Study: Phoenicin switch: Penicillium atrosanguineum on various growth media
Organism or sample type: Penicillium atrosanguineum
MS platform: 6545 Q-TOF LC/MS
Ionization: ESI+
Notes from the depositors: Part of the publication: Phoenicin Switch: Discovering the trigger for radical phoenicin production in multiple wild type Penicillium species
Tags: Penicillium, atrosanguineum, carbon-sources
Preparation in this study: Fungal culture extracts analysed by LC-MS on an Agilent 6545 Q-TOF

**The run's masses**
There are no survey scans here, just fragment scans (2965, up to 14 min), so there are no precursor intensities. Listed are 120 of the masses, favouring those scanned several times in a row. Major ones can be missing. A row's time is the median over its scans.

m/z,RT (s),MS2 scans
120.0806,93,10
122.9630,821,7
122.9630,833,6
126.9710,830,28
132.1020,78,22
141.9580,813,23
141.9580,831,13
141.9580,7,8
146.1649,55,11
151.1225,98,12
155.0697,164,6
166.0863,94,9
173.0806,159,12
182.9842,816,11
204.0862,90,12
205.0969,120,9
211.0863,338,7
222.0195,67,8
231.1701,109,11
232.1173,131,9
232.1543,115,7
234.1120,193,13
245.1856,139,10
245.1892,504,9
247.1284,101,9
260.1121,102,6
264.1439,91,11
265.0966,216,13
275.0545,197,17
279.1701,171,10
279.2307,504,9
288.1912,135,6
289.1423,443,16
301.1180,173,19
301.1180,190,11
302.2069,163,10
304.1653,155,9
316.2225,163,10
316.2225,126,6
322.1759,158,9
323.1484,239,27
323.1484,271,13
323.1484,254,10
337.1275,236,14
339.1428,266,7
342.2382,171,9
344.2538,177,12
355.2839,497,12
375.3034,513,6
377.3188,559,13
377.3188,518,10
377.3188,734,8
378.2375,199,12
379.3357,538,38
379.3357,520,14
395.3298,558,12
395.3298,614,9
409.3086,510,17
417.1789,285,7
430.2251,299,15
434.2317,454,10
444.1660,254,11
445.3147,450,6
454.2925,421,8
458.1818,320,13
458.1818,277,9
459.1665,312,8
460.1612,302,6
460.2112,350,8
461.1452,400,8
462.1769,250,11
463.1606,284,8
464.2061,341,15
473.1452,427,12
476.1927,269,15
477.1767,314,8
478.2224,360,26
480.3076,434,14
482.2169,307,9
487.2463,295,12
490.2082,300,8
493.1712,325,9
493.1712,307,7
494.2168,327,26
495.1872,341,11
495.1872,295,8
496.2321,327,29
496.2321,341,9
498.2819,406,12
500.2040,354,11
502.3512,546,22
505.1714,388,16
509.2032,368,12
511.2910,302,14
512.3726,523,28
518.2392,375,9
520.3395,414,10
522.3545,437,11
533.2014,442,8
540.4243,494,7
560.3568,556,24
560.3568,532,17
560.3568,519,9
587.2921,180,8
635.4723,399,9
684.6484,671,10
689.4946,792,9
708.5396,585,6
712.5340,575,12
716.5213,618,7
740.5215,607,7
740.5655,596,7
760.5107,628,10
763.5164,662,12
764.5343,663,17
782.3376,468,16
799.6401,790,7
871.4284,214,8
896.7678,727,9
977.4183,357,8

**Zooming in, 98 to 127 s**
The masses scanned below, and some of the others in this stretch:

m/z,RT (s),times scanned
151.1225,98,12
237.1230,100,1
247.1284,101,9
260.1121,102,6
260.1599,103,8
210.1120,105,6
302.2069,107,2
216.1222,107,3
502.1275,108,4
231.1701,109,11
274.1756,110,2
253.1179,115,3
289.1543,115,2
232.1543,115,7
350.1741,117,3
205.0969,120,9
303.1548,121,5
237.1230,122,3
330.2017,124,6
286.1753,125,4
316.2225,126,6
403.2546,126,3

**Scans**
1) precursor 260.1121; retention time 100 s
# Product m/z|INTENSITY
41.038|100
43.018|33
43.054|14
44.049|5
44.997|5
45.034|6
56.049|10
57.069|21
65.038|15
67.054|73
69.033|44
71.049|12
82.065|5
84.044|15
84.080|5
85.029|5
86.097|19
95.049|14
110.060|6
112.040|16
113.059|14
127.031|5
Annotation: Fragments: 69.033 C4H5O+, 67.054 C5H7+, 41.038 C3H5+. Tentative composition C11H18NO6+.

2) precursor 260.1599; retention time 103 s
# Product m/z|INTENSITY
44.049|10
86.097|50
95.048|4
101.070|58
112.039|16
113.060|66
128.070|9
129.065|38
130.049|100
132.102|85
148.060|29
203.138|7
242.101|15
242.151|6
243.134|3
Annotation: C11H22N3O4+; most likely C11H21N3O4 as [M+H]+. No structure assigned. This scan alone may not settle the call.

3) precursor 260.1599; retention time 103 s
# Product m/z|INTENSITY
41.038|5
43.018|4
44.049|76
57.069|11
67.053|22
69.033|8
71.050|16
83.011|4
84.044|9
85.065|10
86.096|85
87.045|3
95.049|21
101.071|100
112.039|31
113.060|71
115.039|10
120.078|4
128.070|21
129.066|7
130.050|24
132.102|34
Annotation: Assigned product ions: 101.071 C4H9N2O+, 86.096 C5H12N+. C11H22N3O4+; most likely C11H21N3O4 as [M+H]+. No structure assigned.

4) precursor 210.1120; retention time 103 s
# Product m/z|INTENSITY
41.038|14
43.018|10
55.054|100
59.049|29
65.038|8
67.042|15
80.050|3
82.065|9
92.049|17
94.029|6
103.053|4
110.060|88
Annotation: Fragments: 110.060 C6H8NO+, 55.054 C4H7+. C11H16NO3+; most likely C11H15NO3 as [M+H]+. No structure assigned. Class: Pyridines and derivatives.
Candidates for C11H15NO3 [M+H]+, with the chance of each: 5-[(2-methyl-3-pyridinyl)oxy]pentanoic acid, Cc1ncccc1OCCCCC(=O)O 0.28 | not listed 0.72

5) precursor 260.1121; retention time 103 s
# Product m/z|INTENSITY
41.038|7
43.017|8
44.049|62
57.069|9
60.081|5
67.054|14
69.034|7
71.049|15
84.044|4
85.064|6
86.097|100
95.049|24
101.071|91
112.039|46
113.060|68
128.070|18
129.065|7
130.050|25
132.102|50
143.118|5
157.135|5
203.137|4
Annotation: Losses from the precursor: C5H8O4 to 128.070. Assigned ions: 113.060 C6H9O2+, 86.097 C5H12N+, 44.049 C2H6N+. Tentative composition C11H18NO6+.
Candidates for C11H17NO6 [M+H]+, with the chance of each: CC(=CC(=O)NC(CCC(=O)O)C(=O)O)CCO (in silico) 0.06 | CC(=O)CCCC(=O)NC(CCC(=O)O)C(=O)O (in silico) 0.04 | not listed 0.90

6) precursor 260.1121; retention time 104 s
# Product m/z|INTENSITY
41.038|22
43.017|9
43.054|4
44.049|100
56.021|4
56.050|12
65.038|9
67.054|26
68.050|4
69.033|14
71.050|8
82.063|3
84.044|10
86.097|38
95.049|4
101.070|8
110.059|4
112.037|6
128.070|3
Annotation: Assigned product ions: 86.097 C5H12N+, 67.054 C5H7+, 44.049 C2H6N+, 41.038 C3H5+. Tentative composition C11H18NO6+. Class: Carboxylic acids and derivatives.

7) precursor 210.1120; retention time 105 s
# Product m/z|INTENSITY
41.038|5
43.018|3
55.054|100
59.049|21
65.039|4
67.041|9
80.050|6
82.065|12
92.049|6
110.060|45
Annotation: C11H16NO3+; most likely C11H15NO3 as [M+H]+. No structure assigned.
Candidates for C11H15NO3 [M+H]+, with the chance of each: 5-[(2-methyl-3-pyridinyl)oxy]pentanoic acid, Cc1ncccc1OCCCCC(=O)O 0.28 | not listed 0.72

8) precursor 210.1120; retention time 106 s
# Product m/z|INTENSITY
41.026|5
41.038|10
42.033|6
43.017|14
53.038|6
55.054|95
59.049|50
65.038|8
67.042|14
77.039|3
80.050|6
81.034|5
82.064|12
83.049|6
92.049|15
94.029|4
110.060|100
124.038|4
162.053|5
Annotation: Fragments: 110.060 C6H8NO+, 59.049 C3H7O+, 55.054 C4H7+. C11H16NO3+; most likely C11H15NO3 as [M+H]+. No structure assigned.
Candidates for C11H15NO3 [M+H]+, with the chance of each: 5-[(2-methyl-3-pyridinyl)oxy]pentanoic acid, Cc1ncccc1OCCCCC(=O)O 0.28 | not listed 0.72

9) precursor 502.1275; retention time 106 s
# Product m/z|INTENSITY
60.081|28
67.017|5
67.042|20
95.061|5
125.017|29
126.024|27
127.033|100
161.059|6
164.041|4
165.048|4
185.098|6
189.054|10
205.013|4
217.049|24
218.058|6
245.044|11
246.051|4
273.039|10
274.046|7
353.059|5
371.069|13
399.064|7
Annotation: By mass alone: 60.081 C3H10N+. Candidate ion formulas, none certain: C23H24N3O8S+ 0.17. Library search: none.

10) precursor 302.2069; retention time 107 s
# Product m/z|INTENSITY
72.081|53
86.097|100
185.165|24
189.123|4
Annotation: Fragment formulas: 185.165 C10H21N2O+, 86.097 C5H12N+, 72.081 C4H10N+. [M+H]+ of C14H27N3O4; a weak lead is Ile-Val-Ala, CCC(C)C(N)C(=O)NC(C(=O)NC(C)C(=O)O)C(C)C or something close to it.
Candidates for C14H27N3O4 [M+H]+, with the chance of each: Ile-Val-Ala, CCC(C)C(N)C(=O)NC(C(=O)NC(C)C(=O)O)C(C)C 0.24 | Val-Ile-Ala, CCC(C)C(NC(=O)C(N)C(C)C)C(=O)NC(C)C(=O)O 0.04 | Leu-Val-Ala, CC(C)CC(N)C(=O)NC(C(=O)NC(C)C(=O)O)C(C)C 0.03 | not listed 0.69

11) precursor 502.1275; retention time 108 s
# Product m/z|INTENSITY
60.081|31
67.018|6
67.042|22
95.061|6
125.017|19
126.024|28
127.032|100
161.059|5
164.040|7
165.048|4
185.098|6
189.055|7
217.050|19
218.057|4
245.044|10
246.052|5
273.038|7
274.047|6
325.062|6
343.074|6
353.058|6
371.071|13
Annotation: By mass alone: 95.061 C5H7N2+, 67.018 C4H3O+, 60.081 C3H10N+. Candidate ion formulas, none certain: C23H24N3O8S+ 0.15. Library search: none.

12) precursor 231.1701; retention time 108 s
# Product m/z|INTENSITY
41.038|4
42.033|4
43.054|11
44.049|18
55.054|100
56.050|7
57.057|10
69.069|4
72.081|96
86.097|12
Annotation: Fragment formulas: 72.081 C4H10N+, 55.054 C4H7+, 44.049 C2H6N+. [M+H]+ of C11H22N2O3; a weak lead is Valylleucine, CC(C)CC(NC(=O)C(N)C(C)C)C(=O)O or something close to it.

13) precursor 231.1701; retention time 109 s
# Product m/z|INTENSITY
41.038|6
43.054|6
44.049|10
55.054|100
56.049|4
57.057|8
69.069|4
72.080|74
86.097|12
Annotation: Fragment formulas: 72.080 C4H10N+, 55.054 C4H7+. [M+H]+ of C11H22N2O3; a weak lead is Valylleucine, CC(C)CC(NC(=O)C(N)C(C)C)C(=O)O or something close to it. Class: Carboxylic acids and derivatives.

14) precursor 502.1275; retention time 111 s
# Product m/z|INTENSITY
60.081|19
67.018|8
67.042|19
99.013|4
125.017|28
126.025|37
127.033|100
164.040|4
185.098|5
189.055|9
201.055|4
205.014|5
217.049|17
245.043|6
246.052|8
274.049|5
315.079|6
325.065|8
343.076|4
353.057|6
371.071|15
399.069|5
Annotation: By mass alone: 67.018 C4H3O+, 60.081 C3H10N+. Candidate ion formulas, none certain: C23H24N3O8S+ 0.15. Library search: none.

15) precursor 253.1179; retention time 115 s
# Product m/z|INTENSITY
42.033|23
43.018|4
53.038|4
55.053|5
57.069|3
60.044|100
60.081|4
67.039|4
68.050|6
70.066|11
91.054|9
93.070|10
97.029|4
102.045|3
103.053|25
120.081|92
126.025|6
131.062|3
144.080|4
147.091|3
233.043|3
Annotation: Assigned product ions: 120.081 C8H10N+, 60.044 C2H6NO+. Likely Ser-phe, NC(CO)C(=O)NC(Cc1ccccc1)C(=O)O or a close isomer (C12H16N2O4, [M+H]+).

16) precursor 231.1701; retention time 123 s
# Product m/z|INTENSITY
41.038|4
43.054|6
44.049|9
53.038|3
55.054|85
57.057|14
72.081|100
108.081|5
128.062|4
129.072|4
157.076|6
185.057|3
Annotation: Fragments: 72.081 C4H10N+, 55.054 C4H7+, 44.049 C2H6N+. [M+H]+ of C11H22N2O3; a weak lead is Valylleucine, CC(C)CC(NC(=O)C(N)C(C)C)C(=O)O or something close to it.

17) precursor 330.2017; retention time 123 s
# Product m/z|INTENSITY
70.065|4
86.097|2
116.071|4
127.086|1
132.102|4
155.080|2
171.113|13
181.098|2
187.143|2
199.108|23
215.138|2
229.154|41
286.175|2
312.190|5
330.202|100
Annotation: Losses from the precursor: H2O to 312.190. Peaks explained: 312.190 C15H26N3O4+, 229.154 C11H21N2O3+, 199.108 C9H15N2O3+, 171.113 C8H15N2O2+. [M+H]+ of C15H27N3O5; a weak lead is Thr-Pro-Ile, CCC(C)C(NC(=O)C1CCCN1C(=O)C(N)C(C)O)C(=O)O or something close to it.
Candidates for C15H27N3O5 [M+H]+, with the chance of each: Thr-Pro-Ile, CCC(C)C(NC(=O)C1CCCN1C(=O)C(N)C(C)O)C(=O)O 0.42 | Thr-Pro-Leu, CC(C)CC(NC(=O)C1CCCN1C(=O)C(N)C(C)O)C(=O)O 0.17 | not listed 0.41

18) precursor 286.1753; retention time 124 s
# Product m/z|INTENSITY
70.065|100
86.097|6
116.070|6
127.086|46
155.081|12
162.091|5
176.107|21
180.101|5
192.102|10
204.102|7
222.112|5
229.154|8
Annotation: C13H24N3O4+; most likely C13H23N3O4 as [M+H]+. No structure assigned. This scan alone may not settle the call.

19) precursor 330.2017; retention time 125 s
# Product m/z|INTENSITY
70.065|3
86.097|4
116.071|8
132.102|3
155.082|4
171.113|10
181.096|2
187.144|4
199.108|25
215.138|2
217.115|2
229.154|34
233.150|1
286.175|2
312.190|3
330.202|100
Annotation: Peaks explained: 229.154 C11H21N2O3+, 199.108 C9H15N2O3+, 187.144 C9H19N2O2+, 171.113 C8H15N2O2+, 155.082 C7H11N2O2+, 116.071 C5H10NO2+. [M+H]+ of C15H27N3O5; a weak lead is Thr-Pro-Ile, CCC(C)C(NC(=O)C1CCCN1C(=O)C(N)C(C)O)C(=O)O or something close to it.
Candidates for C15H27N3O5 [M+H]+, with the chance of each: Thr-Pro-Ile, CCC(C)C(NC(=O)C1CCCN1C(=O)C(N)C(C)O)C(=O)O 0.42 | Thr-Pro-Leu, CC(C)CC(NC(=O)C1CCCN1C(=O)C(N)C(C)O)C(=O)O 0.17 | not listed 0.41

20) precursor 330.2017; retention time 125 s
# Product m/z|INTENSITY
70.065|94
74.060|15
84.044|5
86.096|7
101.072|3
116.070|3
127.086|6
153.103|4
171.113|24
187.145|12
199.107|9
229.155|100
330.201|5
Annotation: Peaks explained: 229.155 C11H21N2O3+, 171.113 C8H15N2O2+, 74.060 C3H8NO+, 70.065 C4H8N+. C15H28N3O5+; most likely C15H27N3O5 as [M+H]+. No structure assigned.
Candidates for C15H27N3O5 [M+H]+, with the chance of each: Thr-Pro-Ile, CCC(C)C(NC(=O)C1CCCN1C(=O)C(N)C(C)O)C(=O)O 0.50 | Thr-Pro-Leu, CC(C)CC(NC(=O)C1CCCN1C(=O)C(N)C(C)O)C(=O)O 0.09 | not listed 0.41

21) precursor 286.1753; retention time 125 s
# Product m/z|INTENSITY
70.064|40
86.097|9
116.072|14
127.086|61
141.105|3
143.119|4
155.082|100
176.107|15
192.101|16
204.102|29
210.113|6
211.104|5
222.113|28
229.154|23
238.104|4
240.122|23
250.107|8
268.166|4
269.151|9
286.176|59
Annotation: Assigned product ions: 229.154 C11H21N2O3+, 222.113 C12H16NO3+, 204.102 C12H14NO2+, 155.082 C7H11N2O2+, 127.086 C6H11N2O+, 70.064 C4H8N+. C13H24N3O4+; most likely C13H23N3O4 as [M+H]+. No structure assigned.

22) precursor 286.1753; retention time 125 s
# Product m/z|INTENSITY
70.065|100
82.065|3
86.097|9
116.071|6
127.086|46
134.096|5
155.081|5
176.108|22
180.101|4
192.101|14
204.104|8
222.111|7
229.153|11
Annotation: C13H24N3O4+; most likely C13H23N3O4 as [M+H]+. No structure assigned. This scan alone may not settle the call.

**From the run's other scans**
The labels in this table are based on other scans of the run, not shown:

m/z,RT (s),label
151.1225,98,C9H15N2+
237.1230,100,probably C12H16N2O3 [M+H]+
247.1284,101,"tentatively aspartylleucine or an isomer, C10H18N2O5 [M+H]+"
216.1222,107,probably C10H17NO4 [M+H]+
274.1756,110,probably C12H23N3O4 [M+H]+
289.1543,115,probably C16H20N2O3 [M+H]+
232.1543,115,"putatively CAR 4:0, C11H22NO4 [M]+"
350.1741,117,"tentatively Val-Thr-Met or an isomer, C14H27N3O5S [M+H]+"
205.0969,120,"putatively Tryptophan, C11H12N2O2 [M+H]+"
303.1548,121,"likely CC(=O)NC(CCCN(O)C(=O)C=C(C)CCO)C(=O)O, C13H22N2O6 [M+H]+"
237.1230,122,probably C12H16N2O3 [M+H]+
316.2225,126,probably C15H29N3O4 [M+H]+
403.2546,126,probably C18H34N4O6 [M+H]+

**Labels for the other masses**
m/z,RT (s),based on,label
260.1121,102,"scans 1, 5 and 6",tentatively C11H18NO6+
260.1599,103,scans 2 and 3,probably C11H21N3O4 [M+H]+
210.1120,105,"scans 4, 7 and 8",probably C11H15NO3 [M+H]+
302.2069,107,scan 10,"tentatively Ile-Val-Ala or an isomer, C14H27N3O4 [M+H]+"
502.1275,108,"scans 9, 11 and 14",no label
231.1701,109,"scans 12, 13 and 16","tentatively Valylleucine or an isomer, C11H22N2O3 [M+H]+"
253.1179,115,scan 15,"likely Ser-phe or an isomer, C12H16N2O4 [M+H]+"
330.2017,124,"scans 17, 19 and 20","tentatively Thr-Pro-Ile or an isomer, C15H27N3O5 [M+H]+"
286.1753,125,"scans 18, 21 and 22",probably C13H23N3O4 [M+H]+